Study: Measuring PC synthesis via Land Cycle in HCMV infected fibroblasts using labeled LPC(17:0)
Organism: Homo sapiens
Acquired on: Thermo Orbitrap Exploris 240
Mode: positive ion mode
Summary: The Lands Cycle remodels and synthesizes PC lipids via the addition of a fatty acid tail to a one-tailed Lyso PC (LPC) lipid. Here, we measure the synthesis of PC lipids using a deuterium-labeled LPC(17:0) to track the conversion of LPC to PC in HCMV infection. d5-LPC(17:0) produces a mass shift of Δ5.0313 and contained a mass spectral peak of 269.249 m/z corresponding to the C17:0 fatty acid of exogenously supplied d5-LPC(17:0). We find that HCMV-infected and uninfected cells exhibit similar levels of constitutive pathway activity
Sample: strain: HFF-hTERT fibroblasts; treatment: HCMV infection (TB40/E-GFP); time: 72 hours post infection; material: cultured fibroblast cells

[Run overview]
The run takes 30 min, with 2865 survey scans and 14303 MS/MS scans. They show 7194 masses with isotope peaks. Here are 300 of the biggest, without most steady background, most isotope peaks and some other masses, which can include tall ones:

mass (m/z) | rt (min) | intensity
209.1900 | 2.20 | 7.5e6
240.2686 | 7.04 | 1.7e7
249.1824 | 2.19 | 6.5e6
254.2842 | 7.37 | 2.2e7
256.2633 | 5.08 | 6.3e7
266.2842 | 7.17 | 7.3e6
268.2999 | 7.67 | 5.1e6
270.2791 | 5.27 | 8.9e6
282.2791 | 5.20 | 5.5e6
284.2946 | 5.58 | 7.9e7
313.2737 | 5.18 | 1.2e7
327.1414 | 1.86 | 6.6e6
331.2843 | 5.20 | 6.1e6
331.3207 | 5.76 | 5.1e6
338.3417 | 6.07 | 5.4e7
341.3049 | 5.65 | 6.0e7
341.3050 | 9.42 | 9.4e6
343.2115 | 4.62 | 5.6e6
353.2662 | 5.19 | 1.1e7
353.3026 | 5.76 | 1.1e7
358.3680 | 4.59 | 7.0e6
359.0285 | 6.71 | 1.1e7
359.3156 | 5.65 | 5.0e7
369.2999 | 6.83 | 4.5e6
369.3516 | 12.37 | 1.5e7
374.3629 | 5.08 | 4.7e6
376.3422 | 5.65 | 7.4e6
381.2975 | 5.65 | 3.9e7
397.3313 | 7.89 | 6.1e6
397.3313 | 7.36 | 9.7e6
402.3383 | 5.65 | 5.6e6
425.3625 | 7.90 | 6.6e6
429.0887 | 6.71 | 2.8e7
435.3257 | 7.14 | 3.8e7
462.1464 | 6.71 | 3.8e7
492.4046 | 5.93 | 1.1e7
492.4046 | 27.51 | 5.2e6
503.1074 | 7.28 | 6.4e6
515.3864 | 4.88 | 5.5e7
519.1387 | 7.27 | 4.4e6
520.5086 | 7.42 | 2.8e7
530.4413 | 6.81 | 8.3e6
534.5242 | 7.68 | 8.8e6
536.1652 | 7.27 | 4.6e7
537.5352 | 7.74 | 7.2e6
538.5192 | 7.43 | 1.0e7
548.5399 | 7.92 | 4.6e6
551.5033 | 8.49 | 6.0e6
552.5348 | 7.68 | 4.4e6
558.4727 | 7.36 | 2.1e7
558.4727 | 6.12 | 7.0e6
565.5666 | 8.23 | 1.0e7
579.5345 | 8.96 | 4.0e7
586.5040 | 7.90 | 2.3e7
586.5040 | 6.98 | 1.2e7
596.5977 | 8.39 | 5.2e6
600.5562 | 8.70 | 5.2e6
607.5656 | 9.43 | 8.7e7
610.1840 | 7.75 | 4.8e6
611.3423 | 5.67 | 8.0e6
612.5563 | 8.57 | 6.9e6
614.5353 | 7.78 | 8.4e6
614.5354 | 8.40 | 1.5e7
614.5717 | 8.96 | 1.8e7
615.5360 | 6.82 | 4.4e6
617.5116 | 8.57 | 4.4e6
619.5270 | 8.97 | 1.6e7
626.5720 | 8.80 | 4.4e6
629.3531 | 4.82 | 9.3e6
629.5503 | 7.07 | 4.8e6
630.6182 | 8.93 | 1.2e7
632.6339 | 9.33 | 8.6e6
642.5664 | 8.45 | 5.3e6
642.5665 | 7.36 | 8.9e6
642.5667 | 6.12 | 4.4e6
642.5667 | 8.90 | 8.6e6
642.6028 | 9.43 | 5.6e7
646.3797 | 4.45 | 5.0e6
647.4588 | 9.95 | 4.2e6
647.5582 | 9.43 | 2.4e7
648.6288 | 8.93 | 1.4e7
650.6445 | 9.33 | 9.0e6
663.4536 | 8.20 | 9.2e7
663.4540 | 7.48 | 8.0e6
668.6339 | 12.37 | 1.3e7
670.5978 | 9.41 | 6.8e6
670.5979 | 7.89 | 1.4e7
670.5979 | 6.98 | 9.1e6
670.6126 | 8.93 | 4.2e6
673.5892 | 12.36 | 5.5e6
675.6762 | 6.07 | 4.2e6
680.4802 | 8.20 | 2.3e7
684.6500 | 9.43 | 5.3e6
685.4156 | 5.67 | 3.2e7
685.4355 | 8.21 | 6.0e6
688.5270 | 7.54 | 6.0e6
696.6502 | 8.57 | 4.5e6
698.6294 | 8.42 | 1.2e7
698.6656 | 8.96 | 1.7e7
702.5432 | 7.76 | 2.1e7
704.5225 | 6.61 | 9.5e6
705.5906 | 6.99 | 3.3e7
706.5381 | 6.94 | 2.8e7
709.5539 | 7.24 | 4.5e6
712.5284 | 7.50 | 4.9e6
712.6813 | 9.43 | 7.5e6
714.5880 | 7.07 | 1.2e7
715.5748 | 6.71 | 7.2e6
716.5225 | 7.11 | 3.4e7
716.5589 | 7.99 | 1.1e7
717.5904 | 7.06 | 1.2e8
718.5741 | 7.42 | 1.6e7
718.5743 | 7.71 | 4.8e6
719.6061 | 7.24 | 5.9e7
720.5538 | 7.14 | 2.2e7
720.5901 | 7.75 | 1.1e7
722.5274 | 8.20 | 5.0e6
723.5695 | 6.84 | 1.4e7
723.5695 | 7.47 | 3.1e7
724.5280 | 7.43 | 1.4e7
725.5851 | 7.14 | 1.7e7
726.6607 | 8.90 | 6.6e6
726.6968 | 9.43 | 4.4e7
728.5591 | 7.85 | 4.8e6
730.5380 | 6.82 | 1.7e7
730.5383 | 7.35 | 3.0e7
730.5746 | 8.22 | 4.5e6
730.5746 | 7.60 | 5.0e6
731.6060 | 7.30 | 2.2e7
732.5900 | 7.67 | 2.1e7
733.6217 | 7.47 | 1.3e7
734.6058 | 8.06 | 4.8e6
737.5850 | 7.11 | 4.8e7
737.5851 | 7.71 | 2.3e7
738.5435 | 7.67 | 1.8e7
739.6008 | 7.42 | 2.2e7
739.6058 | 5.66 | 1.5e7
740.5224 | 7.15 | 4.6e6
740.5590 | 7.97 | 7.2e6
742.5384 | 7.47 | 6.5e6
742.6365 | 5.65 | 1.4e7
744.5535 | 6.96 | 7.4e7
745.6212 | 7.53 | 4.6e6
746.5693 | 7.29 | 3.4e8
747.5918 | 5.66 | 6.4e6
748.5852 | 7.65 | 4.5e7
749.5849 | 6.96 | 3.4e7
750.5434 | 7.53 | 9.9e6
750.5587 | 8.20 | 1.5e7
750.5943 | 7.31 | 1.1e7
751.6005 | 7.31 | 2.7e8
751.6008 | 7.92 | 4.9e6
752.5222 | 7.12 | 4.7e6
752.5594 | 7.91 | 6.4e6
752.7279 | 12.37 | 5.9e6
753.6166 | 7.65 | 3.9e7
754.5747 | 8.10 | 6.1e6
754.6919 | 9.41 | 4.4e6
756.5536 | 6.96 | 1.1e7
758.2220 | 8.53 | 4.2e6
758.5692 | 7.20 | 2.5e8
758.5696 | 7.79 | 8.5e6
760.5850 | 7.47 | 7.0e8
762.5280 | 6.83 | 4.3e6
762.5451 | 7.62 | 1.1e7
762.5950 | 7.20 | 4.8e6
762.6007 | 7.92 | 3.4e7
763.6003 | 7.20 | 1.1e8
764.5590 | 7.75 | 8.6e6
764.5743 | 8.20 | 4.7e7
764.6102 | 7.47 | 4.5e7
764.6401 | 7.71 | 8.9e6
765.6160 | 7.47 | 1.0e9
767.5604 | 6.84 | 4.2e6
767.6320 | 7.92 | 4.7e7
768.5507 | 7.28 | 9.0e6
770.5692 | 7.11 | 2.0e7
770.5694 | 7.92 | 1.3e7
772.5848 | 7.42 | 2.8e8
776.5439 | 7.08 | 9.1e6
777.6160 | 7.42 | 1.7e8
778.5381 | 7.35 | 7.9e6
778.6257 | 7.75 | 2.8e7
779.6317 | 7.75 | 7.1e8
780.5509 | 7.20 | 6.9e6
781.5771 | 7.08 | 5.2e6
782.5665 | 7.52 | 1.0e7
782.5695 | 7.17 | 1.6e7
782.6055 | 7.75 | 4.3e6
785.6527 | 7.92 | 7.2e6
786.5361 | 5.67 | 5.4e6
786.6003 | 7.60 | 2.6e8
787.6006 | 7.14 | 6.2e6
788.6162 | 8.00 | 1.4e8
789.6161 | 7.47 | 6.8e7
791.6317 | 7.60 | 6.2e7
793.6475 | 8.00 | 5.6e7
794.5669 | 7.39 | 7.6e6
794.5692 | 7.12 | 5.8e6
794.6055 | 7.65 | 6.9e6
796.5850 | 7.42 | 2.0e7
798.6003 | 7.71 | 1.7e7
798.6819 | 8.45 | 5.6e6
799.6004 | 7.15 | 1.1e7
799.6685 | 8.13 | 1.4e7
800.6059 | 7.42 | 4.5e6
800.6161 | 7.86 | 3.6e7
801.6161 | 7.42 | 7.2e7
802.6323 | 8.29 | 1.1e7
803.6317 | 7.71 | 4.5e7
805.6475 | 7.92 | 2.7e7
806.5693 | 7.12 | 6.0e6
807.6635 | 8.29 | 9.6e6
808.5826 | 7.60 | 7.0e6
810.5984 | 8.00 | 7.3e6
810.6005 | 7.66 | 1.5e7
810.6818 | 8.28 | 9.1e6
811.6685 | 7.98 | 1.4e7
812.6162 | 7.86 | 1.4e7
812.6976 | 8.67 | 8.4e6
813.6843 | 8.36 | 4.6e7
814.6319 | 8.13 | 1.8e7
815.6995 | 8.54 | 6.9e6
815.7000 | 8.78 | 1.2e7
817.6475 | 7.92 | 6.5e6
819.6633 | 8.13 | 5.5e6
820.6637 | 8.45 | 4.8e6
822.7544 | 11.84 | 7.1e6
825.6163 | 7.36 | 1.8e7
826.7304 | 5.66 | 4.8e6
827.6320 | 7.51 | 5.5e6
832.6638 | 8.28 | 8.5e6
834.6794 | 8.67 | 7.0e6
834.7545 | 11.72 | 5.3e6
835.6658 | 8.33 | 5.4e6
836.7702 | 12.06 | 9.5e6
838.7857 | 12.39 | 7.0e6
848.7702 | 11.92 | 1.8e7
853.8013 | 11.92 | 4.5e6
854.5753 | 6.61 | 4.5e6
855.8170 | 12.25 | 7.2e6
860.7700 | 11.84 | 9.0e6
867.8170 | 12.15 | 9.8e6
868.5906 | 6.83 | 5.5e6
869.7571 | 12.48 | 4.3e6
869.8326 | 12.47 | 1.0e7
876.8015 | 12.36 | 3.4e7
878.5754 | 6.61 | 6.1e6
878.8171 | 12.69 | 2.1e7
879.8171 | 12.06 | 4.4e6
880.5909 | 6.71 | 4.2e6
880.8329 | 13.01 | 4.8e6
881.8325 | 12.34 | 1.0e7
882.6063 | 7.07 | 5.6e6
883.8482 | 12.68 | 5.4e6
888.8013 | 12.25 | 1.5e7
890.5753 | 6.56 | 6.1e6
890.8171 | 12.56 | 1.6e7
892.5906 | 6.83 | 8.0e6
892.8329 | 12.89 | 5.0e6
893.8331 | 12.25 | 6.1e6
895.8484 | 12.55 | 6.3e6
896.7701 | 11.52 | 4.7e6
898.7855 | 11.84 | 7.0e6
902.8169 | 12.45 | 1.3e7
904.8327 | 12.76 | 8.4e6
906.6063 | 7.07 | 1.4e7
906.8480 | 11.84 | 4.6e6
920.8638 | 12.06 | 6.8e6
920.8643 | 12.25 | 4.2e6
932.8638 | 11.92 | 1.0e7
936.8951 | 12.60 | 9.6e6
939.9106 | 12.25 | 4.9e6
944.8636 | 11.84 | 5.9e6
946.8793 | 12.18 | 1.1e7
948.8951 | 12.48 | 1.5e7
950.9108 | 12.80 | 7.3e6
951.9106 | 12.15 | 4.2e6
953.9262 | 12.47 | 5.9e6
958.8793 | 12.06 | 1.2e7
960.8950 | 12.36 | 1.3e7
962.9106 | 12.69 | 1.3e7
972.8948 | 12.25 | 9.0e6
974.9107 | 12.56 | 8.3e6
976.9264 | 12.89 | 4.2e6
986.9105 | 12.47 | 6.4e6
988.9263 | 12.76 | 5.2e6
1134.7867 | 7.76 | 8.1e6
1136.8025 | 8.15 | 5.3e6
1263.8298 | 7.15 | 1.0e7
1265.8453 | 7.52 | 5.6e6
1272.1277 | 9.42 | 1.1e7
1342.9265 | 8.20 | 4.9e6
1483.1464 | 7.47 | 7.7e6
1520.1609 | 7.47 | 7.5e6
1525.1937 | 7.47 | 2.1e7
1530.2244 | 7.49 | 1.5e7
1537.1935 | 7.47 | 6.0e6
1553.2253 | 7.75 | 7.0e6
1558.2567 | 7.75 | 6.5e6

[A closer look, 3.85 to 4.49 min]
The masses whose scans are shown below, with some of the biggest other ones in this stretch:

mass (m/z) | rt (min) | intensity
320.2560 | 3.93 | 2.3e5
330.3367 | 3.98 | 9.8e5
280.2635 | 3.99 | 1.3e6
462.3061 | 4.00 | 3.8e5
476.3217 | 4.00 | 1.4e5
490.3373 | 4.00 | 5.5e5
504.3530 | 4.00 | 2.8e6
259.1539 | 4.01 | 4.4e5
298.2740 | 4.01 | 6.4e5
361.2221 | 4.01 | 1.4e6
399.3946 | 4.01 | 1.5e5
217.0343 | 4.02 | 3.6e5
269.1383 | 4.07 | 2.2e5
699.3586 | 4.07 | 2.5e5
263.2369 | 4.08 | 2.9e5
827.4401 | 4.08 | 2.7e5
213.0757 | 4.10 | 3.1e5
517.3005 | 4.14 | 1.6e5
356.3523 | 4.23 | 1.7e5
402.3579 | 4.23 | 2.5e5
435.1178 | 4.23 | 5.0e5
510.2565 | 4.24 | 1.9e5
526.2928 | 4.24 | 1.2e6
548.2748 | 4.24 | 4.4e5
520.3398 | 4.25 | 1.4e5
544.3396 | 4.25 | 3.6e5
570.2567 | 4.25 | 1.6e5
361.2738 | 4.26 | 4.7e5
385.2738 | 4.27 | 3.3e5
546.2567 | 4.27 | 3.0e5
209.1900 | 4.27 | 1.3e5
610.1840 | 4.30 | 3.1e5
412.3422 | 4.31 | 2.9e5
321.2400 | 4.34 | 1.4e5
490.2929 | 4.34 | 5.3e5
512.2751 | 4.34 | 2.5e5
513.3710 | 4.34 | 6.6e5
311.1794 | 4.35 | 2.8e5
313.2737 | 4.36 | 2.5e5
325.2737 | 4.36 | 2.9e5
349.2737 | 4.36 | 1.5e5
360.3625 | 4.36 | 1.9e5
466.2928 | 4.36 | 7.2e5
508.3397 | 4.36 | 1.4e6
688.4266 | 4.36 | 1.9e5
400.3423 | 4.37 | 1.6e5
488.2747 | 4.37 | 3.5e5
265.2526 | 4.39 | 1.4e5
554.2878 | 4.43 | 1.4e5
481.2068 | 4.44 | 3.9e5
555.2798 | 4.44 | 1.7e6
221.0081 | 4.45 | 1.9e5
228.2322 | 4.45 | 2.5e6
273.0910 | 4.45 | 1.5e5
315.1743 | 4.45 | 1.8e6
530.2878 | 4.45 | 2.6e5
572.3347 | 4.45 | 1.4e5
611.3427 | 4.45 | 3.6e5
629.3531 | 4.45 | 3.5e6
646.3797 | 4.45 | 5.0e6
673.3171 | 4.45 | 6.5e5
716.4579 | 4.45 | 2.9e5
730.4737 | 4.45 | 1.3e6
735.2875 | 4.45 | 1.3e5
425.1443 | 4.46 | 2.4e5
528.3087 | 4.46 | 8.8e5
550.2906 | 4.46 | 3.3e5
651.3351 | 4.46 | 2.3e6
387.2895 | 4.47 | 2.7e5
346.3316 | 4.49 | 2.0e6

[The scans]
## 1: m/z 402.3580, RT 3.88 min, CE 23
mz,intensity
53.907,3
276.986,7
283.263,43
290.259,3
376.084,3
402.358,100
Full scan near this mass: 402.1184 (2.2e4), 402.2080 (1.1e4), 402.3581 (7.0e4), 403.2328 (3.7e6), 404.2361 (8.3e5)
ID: Formula candidates: C23H48NO4+ 0.23. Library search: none.

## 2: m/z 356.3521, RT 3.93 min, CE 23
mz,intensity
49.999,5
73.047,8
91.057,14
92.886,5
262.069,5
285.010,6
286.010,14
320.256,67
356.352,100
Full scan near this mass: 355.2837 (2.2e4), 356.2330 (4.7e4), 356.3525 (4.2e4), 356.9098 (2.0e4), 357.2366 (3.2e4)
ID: Best ion formula, uncertain: C22H46NO2+. Another ion of the same compound would help confirm this. The spectrum may be mixed.

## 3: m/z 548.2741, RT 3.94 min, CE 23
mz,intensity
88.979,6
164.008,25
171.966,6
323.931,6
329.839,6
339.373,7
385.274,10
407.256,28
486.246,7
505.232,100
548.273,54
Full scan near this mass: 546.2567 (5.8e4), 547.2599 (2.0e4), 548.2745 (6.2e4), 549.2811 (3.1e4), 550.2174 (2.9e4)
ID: A weak lead: LPE 22:6, C27H44NO7P, [M+Na]+. Confidence 0.65.
Peak assignments:
  m/z 548.273 C27H44NNaO7P+ precursor
  m/z 505.232 C25H39NaO7P+ (C2H5N lost)
  m/z 385.274 C25H37O3+ (C2H7NNaO4P lost)
  m/z 164.008 C2H8NNaO4P+

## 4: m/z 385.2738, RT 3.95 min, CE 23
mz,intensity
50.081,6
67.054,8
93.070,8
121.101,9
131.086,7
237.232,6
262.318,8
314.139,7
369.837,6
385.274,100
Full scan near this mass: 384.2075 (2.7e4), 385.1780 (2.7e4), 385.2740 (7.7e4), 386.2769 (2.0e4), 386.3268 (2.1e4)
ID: Appears at about the same time as scan 3, which has this ion among its fragments, so it may be a piece broken off in the ion source. From this scan alone: Best ion formula, uncertain: C25H37O3+. Possibly formed in the source.

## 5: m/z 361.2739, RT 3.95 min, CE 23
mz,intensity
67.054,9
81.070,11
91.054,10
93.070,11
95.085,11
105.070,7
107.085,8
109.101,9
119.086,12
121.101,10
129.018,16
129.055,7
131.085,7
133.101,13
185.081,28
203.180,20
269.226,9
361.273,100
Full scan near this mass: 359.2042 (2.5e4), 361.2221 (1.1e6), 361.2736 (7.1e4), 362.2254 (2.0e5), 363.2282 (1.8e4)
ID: Composition C23H37O3+; not identified further. Confidence 1.00. Likely class: Glycerolipids. The spectrum may be mixed.
Peak assignments:
  m/z 361.273 C23H37O3+ precursor
  m/z 269.226 C20H29+ (C3H8O3 lost)
  m/z 203.180 C15H23+ (C8H14O3 lost)
  m/z 133.101 C10H13+
  m/z 131.085 C10H11+
  m/z 129.055 C6H9O3+
  m/z 121.101 C9H13+
  m/z 119.086 C9H11+
  m/z 109.101 C8H13+
  m/z 107.085 C8H11+
  m/z 105.070 C8H9+
  m/z 95.085 C7H11+
  m/z 93.070 C7H9+
  m/z 91.054 C7H7+
  m/z 81.070 C6H9+
  m/z 67.054 C5H7+

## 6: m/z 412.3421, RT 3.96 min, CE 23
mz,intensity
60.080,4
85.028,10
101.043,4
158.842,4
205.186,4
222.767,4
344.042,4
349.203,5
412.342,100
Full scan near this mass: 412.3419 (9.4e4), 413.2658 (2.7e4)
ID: Best ion formula, uncertain: C24H46NO4+.

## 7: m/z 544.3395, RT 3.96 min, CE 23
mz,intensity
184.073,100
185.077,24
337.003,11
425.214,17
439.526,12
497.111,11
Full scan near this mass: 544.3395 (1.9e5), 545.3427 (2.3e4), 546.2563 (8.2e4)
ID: Best ion formula, uncertain: C28H51NO7P+. Confidence 0.77.
Peak assignments:
  m/z 184.073 C5H15NO4P+

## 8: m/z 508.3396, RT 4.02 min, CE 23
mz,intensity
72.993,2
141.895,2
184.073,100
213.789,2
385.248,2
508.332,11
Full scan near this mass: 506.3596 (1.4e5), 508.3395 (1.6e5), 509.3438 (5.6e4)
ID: Likely the lipid LPC 17:1 (C25H50NO7P, [M+H]+). Confidence 0.82.
Peak assignments:
  m/z 184.073 C5H15NO4P+

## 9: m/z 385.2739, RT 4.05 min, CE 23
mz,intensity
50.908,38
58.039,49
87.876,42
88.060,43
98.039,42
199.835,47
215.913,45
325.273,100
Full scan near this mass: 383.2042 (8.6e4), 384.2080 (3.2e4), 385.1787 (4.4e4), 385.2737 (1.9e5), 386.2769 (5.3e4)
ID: Elutes with scan 3, which has this ion among its fragments, so it may be a piece broken off in the ion source. From this scan alone: Best ion formula, uncertain: C25H37O3+. A better scan would help confirm this. Some main peaks are unassigned, so the spectrum may be mixed.

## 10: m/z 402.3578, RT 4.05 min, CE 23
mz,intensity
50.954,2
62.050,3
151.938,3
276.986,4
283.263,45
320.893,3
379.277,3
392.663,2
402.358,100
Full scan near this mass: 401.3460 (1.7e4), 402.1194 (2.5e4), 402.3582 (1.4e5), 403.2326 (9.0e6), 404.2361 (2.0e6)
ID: Formula candidates: C23H48NO4+ 0.24. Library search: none.

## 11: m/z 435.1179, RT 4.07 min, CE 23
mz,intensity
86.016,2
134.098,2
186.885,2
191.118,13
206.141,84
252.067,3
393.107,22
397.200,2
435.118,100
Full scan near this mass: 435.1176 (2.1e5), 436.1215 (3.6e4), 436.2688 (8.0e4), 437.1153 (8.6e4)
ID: [M+H]+ of C18H19ClN6O5, probably CCN(CC)c1ccc(N=Nc2c(Cl)cc([N+](=O)[O-])cc2[N+](=O)[O-])c(NC(C)=O)c1. Confidence 0.79. Likely class: Benzene and substituted derivatives.
Peak assignments:
  m/z 435.118 C18H20ClN6O5+ precursor
  m/z 393.107 C16H18ClN6O4+ (C2H2O lost)
  m/z 206.141 C12H18N2O+•
  m/z 191.118 C11H15N2O+
Ranked candidates for C18H19ClN6O5 [M+H]+:
  79% CCN(CC)c1ccc(N=Nc2c(Cl)cc([N+](=O)[O-])cc2[N+](=O)[O-])c(NC(C)=O)c1
  21% something else

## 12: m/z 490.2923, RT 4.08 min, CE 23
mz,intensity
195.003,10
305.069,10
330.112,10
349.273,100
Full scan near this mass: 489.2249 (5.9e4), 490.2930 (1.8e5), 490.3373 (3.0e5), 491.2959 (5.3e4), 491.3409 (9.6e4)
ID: Best ion formula, uncertain: C24H45NO7P+. Confidence 0.61. The spectrum may be mixed.
Peak assignments:
  m/z 349.273 C22H37O3+ (C2H8NO4P lost)

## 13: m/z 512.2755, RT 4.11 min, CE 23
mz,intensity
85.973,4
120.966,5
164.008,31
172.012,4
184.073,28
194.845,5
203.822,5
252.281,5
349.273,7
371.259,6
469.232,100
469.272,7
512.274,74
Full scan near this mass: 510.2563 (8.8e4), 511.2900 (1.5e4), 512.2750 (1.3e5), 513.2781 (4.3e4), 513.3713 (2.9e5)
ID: Best ion formula, uncertain: C24H44NNaO7P+. Confidence 0.82. Likely class: Glycerophospholipids.
Peak assignments:
  m/z 512.274 C24H44NNaO7P+ precursor
  m/z 469.232 C22H39NaO7P+ (C2H5N lost)
  m/z 349.273 C22H37O3+ (C2H7NNaO4P lost)
  m/z 164.008 C2H8NNaO4P+

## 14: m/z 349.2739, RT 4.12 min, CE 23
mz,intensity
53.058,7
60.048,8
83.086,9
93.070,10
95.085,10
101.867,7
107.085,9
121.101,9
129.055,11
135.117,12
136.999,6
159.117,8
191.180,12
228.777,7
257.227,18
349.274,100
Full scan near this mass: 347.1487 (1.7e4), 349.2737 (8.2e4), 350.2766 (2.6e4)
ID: Best ion formula, uncertain: C22H37O3+. Confidence 0.73.
Peak assignments:
  m/z 349.274 C22H37O3+ precursor
  m/z 257.227 C19H29+ (C3H8O3 lost)
  m/z 191.180 C14H23+ (C8H14O3 lost)
  m/z 159.117 C12H15+ (C10H22O3 lost)
  m/z 135.117 C10H15+
  m/z 129.055 C6H9O3+
  m/z 121.101 C9H13+
  m/z 107.085 C8H11+
  m/z 95.085 C7H11+
  m/z 93.070 C7H9+
  m/z 83.086 C6H11+
Ranked candidates for C22H36O3 [M+H]+:
  14% COC1CCC2C3CCC4CCCCC4(COC(C)=O)C3CCC12C
  10% CCOC(=O)C1(C)CCCC2(C)C3CCC4(C)CC3(CCC12)CC4O
  6% CCOC(=O)C1CCC2(C)C(CCC3C4CCC(O)C4(C)CCC32)C1
  6% CCOC(=O)C=C(C)C=CC1C(C)(O)CCC2C(C)(C)CCCC21C
  4% CCC(=O)OC1CCC2C3CCC4C(O)CCCC4(C)C3CCC12C
  60% something else

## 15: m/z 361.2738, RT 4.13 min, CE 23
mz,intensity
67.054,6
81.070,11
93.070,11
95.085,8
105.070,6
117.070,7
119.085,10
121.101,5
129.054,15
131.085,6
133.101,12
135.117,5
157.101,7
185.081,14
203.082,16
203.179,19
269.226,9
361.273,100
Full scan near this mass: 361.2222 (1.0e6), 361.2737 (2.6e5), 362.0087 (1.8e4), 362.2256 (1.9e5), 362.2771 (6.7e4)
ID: A weak lead: MG 20:4, C23H38O4, [M+H-H2O]+. Confidence 0.60. The spectrum may be mixed.
Peak assignments:
  m/z 361.273 C23H37O3+ precursor
  m/z 269.226 C20H29+ (C3H8O3 lost)
  m/z 203.179 C15H23+ (C8H14O3 lost)
  m/z 157.101 C12H13+
  m/z 135.117 C10H15+
  m/z 133.101 C10H13+
  m/z 131.085 C10H11+
  m/z 129.054 C6H9O3+
  m/z 121.101 C9H13+
  m/z 119.085 C9H11+
  m/z 117.070 C9H9+
  m/z 105.070 C8H9+
  m/z 95.085 C7H11+
  m/z 93.070 C7H9+
  m/z 81.070 C6H9+
  m/z 67.054 C5H7+

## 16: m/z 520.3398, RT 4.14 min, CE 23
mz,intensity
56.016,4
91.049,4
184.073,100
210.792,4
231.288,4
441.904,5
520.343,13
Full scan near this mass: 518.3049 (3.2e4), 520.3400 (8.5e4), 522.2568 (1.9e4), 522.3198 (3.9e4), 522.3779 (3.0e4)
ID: Likely the lipid LPC 18:2 (C26H50NO7P, [M+H]+). Confidence 0.74.
Peak assignments:
  m/z 520.343 C26H51NO7P+ precursor
  m/z 184.073 C5H15NO4P+

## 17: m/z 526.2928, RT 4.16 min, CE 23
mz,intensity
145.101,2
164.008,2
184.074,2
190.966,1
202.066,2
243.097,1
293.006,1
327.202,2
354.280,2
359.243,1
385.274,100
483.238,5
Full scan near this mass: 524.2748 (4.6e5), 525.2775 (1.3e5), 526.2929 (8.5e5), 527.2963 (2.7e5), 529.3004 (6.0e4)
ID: This mass peaks at the same time as that of scan 3, and the two masses fit one molecule, C27H44NO7P, as [M+Na]+ there and [M+H]+ here. Lipid: LPE 22:6 (C27H44NO7P, [M+H]+).
Peak assignments:
  m/z 385.274 C25H37O3+ (C2H8NO4P lost)

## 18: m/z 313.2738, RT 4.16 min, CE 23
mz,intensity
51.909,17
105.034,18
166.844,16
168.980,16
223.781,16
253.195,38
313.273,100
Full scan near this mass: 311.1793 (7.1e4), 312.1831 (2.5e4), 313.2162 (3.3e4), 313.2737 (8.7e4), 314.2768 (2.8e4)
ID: Best ion formula, uncertain: C19H37O3+. A better scan would help confirm this.

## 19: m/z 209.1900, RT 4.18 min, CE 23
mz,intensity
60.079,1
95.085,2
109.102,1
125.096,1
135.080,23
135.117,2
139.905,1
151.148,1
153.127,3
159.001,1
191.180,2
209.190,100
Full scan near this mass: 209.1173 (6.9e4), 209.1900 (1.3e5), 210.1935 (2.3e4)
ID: Composition C14H25O+; not identified further.

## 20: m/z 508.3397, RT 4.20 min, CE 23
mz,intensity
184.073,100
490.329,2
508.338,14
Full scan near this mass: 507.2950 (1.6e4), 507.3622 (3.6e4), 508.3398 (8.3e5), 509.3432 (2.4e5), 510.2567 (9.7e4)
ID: Likely the lipid LPC 17:1 (C25H50NO7P, [M+H]+). Confidence 0.72.
Peak assignments:
  m/z 508.338 C25H51NO7P+ precursor
  m/z 184.073 C5H15NO4P+

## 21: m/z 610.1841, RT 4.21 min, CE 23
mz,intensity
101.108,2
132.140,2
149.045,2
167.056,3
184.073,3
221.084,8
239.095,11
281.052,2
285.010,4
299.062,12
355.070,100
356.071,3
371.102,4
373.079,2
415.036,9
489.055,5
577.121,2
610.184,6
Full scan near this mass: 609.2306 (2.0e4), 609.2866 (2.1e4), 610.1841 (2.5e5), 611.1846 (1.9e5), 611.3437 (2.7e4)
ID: Reads as siloxane background ion. Confidence 0.95.

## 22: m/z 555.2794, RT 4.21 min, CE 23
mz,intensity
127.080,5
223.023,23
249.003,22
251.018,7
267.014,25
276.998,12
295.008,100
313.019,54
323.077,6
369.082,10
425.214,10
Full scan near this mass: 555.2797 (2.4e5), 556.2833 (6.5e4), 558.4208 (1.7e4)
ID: Best ion formula, uncertain: C28H43O11+. Confidence 0.53.
Peak assignments:
  m/z 369.082 C16H17O10+ (C12H26O lost)
  m/z 323.077 C15H15O8+
  m/z 313.019 C12H9O10+
  m/z 295.008 C12H7O9+
  m/z 267.014 C11H7O8+
  m/z 251.018 C11H7O7+
  m/z 223.023 C10H7O6+

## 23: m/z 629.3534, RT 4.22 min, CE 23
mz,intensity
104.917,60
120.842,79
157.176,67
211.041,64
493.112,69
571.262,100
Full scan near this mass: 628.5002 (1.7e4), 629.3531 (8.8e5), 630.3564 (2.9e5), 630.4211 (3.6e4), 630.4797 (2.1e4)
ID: Best ion formula, uncertain: C32H53O12+. Another ion of the same compound would help confirm this. Some main peaks are unassigned, so the spectrum may be mixed.

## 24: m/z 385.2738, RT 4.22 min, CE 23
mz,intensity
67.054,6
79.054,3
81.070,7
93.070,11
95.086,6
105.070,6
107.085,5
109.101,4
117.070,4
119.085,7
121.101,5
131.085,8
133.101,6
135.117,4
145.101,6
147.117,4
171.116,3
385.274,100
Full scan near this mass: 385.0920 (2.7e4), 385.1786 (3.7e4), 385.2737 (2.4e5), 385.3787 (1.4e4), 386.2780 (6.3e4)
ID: Comes out with scan 17, which has this ion among its fragments, so it may be a piece broken off in the ion source. Going by this scan only: Composition C25H37O3+; not identified further. Confidence 0.99.
Peak assignments:
  m/z 385.274 C25H37O3+ precursor
  m/z 171.116 C13H15+
  m/z 147.117 C11H15+
  m/z 145.101 C11H13+
  m/z 135.117 C10H15+
  m/z 133.101 C10H13+
  m/z 131.085 C10H11+
  m/z 121.101 C9H13+
  m/z 119.085 C9H11+
  m/z 117.070 C9H9+
  m/z 109.101 C8H13+
  m/z 107.085 C8H11+
  m/z 105.070 C8H9+
  m/z 95.086 C7H11+
  m/z 93.070 C7H9+
  m/z 81.070 C6H9+
  m/z 79.054 C6H7+
  m/z 67.054 C5H7+

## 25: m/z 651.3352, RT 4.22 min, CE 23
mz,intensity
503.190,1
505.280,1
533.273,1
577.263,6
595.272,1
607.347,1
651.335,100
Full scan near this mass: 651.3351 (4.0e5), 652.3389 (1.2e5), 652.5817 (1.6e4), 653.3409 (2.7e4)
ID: Appears at about the same time as scan 23, and together they fit one molecule, C32H52O12, as [M+H]+ there and [M+Na]+ here. So this ion is probably C32H52NaO12+.
Peak assignments:
  m/z 651.335 C32H52NaO12+ precursor
  m/z 607.347 C31H52NaO10+ (CO2 lost)
  m/z 595.272 C28H44NaO12+ (C4H8 lost)
  m/z 577.263 C28H42NaO11+ (C4H10O lost)
  m/z 505.280 C28H41O8+

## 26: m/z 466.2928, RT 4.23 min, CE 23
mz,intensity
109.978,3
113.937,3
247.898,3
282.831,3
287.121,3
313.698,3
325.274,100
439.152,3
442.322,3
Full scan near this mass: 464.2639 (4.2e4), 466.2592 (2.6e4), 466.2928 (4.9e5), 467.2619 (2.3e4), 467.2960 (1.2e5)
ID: Level 3: LPE 17:1 | C22H44NO7P | [M+H]+.
Peak assignments:
  m/z 325.274 C20H37O3+ (C2H8NO4P lost)

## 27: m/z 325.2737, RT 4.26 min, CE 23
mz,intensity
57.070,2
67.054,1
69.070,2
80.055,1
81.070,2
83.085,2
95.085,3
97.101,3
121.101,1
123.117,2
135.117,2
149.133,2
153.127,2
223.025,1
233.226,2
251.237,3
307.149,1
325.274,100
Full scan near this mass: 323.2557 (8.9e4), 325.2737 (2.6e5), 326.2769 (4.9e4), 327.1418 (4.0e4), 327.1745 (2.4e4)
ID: Appears at about the same time as scan 26, which has this ion among its fragments, so it may be a piece broken off in the ion source. Going by this scan only: Composition C20H37O3+; not identified further. Possibly formed in the source. Confidence 0.99.
Peak assignments:
  m/z 325.274 C20H37O3+ precursor
  m/z 251.237 C17H31O+ (C3H6O2 lost)
  m/z 233.226 C17H29+ (C3H8O3 lost)
  m/z 153.127 C10H17O+ (C10H20O2 lost)
  m/z 149.133 C11H17+ (C9H20O3 lost)
  m/z 135.117 C10H15+ (C10H22O3 lost)
  m/z 123.117 C9H15+
  m/z 121.101 C9H13+
  m/z 97.101 C7H13+
  m/z 95.085 C7H11+
  m/z 83.085 C6H11+
  m/z 81.070 C6H9+
  m/z 69.070 C5H9+
  m/z 67.054 C5H7+
  m/z 57.070 C4H9+

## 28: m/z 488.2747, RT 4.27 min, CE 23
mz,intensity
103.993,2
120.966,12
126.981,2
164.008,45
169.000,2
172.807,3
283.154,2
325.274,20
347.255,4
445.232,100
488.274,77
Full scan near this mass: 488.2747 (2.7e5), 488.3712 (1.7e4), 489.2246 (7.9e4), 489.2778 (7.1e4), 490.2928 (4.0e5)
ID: Elutes with scan 26, and together they fit one molecule, C22H44NO7P, as [M+H]+ there and [M+Na]+ here. The ion is then C22H44NNaO7P+.
Peak assignments:
  m/z 488.274 C22H44NNaO7P+ precursor
  m/z 445.232 C20H39NaO7P+ (C2H5N lost)
  m/z 325.274 C20H37O3+ (C2H7NNaO4P lost)
  m/z 164.008 C2H8NNaO4P+

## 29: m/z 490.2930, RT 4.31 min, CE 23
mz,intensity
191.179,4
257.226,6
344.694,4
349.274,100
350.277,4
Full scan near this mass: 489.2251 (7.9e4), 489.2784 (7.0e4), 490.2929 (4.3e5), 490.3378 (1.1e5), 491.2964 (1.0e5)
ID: [M+H]+ of LPE 19:3, C24H44NO7P (rule-based lipid annotation).
Peak assignments:
  m/z 349.274 C22H37O3+ (C2H8NO4P lost)
  m/z 257.226 C19H29+
  m/z 191.179 C14H23+

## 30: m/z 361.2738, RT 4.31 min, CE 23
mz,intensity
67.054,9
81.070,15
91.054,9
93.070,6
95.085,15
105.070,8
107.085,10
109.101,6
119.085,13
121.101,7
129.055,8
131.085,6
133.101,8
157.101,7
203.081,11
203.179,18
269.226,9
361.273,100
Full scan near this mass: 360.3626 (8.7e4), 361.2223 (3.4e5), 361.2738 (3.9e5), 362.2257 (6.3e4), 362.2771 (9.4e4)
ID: Composition C23H37O3+; not identified further. Confidence 1.00.
Peak assignments:
  m/z 361.273 C23H37O3+ precursor
  m/z 269.226 C20H29+ (C3H8O3 lost)
  m/z 203.179 C15H23+ (C8H14O3 lost)
  m/z 157.101 C12H13+
  m/z 133.101 C10H13+
  m/z 131.085 C10H11+
  m/z 129.055 C6H9O3+
  m/z 121.101 C9H13+
  m/z 119.085 C9H11+
  m/z 109.101 C8H13+
  m/z 107.085 C8H11+
  m/z 105.070 C8H9+
  m/z 95.085 C7H11+
  m/z 93.070 C7H9+
  m/z 91.054 C7H7+
  m/z 81.070 C6H9+
  m/z 67.054 C5H7+

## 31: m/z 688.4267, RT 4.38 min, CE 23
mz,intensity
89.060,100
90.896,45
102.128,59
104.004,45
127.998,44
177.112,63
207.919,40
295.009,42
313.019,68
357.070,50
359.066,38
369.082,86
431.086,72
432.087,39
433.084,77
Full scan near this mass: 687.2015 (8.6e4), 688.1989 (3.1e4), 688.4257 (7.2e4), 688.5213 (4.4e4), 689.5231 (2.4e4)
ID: Best ion formula, uncertain: C35H62NO12+. Confidence 0.63. The spectrum may be mixed.
Peak assignments:
  m/z 369.082 C16H17O10+
  m/z 313.019 C12H9O10+
  m/z 295.009 C12H7O9+
  m/z 177.112 C8H17O4+
  m/z 89.060 C4H9O2+

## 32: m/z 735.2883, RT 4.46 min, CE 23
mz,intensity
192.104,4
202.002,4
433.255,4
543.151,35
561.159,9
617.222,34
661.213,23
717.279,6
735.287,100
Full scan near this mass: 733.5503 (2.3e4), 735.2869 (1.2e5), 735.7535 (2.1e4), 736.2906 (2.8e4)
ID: Mass differences fit H2O to 717.279. No confident formula. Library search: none.

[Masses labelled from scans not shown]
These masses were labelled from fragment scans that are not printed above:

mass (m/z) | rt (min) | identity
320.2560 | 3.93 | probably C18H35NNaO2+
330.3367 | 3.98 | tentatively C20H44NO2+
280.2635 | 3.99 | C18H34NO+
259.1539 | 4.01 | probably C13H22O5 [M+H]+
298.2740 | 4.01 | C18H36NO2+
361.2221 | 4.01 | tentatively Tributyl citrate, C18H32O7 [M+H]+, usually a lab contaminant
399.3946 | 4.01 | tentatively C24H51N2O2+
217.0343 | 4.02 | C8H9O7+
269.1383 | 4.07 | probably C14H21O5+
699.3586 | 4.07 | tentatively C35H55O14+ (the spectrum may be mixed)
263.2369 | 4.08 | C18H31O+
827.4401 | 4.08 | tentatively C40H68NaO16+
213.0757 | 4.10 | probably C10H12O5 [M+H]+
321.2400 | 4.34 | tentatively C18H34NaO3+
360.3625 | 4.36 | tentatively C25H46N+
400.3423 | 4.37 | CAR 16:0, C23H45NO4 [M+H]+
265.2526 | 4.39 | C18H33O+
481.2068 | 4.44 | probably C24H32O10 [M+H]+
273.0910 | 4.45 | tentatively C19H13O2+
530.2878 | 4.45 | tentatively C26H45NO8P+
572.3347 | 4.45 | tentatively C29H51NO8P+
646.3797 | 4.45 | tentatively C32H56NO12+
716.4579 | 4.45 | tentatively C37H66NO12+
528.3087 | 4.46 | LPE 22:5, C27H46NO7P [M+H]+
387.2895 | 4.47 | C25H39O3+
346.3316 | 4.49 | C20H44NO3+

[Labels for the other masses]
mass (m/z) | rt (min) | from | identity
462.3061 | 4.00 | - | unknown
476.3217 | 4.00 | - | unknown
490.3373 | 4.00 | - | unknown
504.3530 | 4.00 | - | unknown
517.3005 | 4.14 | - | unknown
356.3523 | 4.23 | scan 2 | tentatively C22H46NO2+ (the spectrum may be mixed)
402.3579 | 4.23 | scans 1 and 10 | unknown
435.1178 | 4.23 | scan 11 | likely CCN(CC)c1ccc(N=Nc2c(Cl)cc([N+](=O)[O-])cc2[N+](=O)[O-])c(NC(C)=O)c1, C18H19ClN6O5 [M+H]+, usually a lab contaminant
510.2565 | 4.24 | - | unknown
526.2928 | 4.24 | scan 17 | LPE 22:6, C27H44NO7P [M+H]+
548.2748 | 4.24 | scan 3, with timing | probably [M+Na]+ of the molecule that gives 526.2928 (LPE 22:6)
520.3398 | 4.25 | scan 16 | likely LPC 18:2, C26H50NO7P [M+H]+
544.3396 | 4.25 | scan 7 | tentatively C28H51NO7P+
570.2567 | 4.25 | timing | probably [M+2Na-H]+ of the molecule that gives 526.2928 (LPE 22:6)
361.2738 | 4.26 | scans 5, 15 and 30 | tentatively MG 20:4, C23H38O4 [M+H-H2O]+ (the spectrum may be mixed)
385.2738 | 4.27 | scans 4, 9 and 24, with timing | C25H37O3+, probably an in-source fragment of the molecule that gives 526.2928 (LPE 22:6)
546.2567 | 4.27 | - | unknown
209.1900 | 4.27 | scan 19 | probably C14H25O+
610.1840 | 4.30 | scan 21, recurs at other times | probably a siloxane background ion (perhaps background, or a peak's tail)
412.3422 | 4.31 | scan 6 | tentatively C24H46NO4+
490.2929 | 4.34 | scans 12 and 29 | LPE 19:3, C24H44NO7P [M+H]+
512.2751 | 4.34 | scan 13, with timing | probably [M+Na]+ of the molecule that gives 490.2929 (LPE 19:3)
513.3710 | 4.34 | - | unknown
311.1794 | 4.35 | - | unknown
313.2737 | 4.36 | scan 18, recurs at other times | tentatively C19H37O3+ (perhaps background, or a peak's tail)
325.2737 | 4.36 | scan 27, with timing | C20H37O3+, probably an in-source fragment of the molecule that gives 466.2928 (LPE 17:1)
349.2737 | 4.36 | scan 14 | tentatively C22H37O3+
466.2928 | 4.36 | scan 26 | LPE 17:1, C22H44NO7P [M+H]+
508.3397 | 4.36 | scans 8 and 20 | likely LPC 17:1, C25H50NO7P [M+H]+, often an added standard
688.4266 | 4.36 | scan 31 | tentatively C35H62NO12+ (the spectrum may be mixed)
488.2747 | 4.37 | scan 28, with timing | probably [M+Na]+ of the molecule that gives 466.2928 (LPE 17:1)
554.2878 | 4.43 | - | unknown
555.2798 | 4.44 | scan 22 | tentatively C28H43O11+
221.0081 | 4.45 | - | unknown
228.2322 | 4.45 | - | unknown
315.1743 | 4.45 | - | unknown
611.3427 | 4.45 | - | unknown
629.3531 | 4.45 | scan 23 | tentatively C32H53O12+ (the spectrum may be mixed), which with 651.3351 and 673.3171 fits [M+H]+ of C32H52O12
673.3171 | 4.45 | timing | probably [M+2Na-H]+ of the molecule that gives 629.3531 (tentatively C32H52O12)
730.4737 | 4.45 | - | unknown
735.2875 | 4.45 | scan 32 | unknown
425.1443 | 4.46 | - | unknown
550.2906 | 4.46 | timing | probably [M+Na]+ of the molecule that gives 528.3087 (LPE 22:5)
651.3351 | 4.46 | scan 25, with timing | probably [M+Na]+ of the molecule that gives 629.3531 (tentatively C32H52O12)

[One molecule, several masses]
- At 4.24 min, 4 masses probably come from one molecule, LPE 22:6 (C27H44NO7P): 526.2928 [M+H]+, 548.2748 [M+Na]+, 570.2567 [M+2Na-H]+ and 385.2738 fragment.
- At 4.34 min, 2 masses probably come from one molecule, LPE 19:3 (C24H44NO7P): 490.2929 [M+H]+ and 512.2751 [M+Na]+.
- At 4.36 min, 3 masses probably come from one molecule, LPE 17:1 (C22H44NO7P): 466.2928 [M+H]+, 488.2747 [M+Na]+ and 325.2737 fragment.
- At 4.45 min, 3 masses probably come from one molecule, C32H52O12: 629.3531 [M+H]+, 651.3351 [M+Na]+ and 673.3171 [M+2Na-H]+.
- At 4.46 min, 2 masses probably come from one molecule, LPE 22:5 (C27H46NO7P): 528.3087 [M+H]+ and 550.2906 [M+Na]+.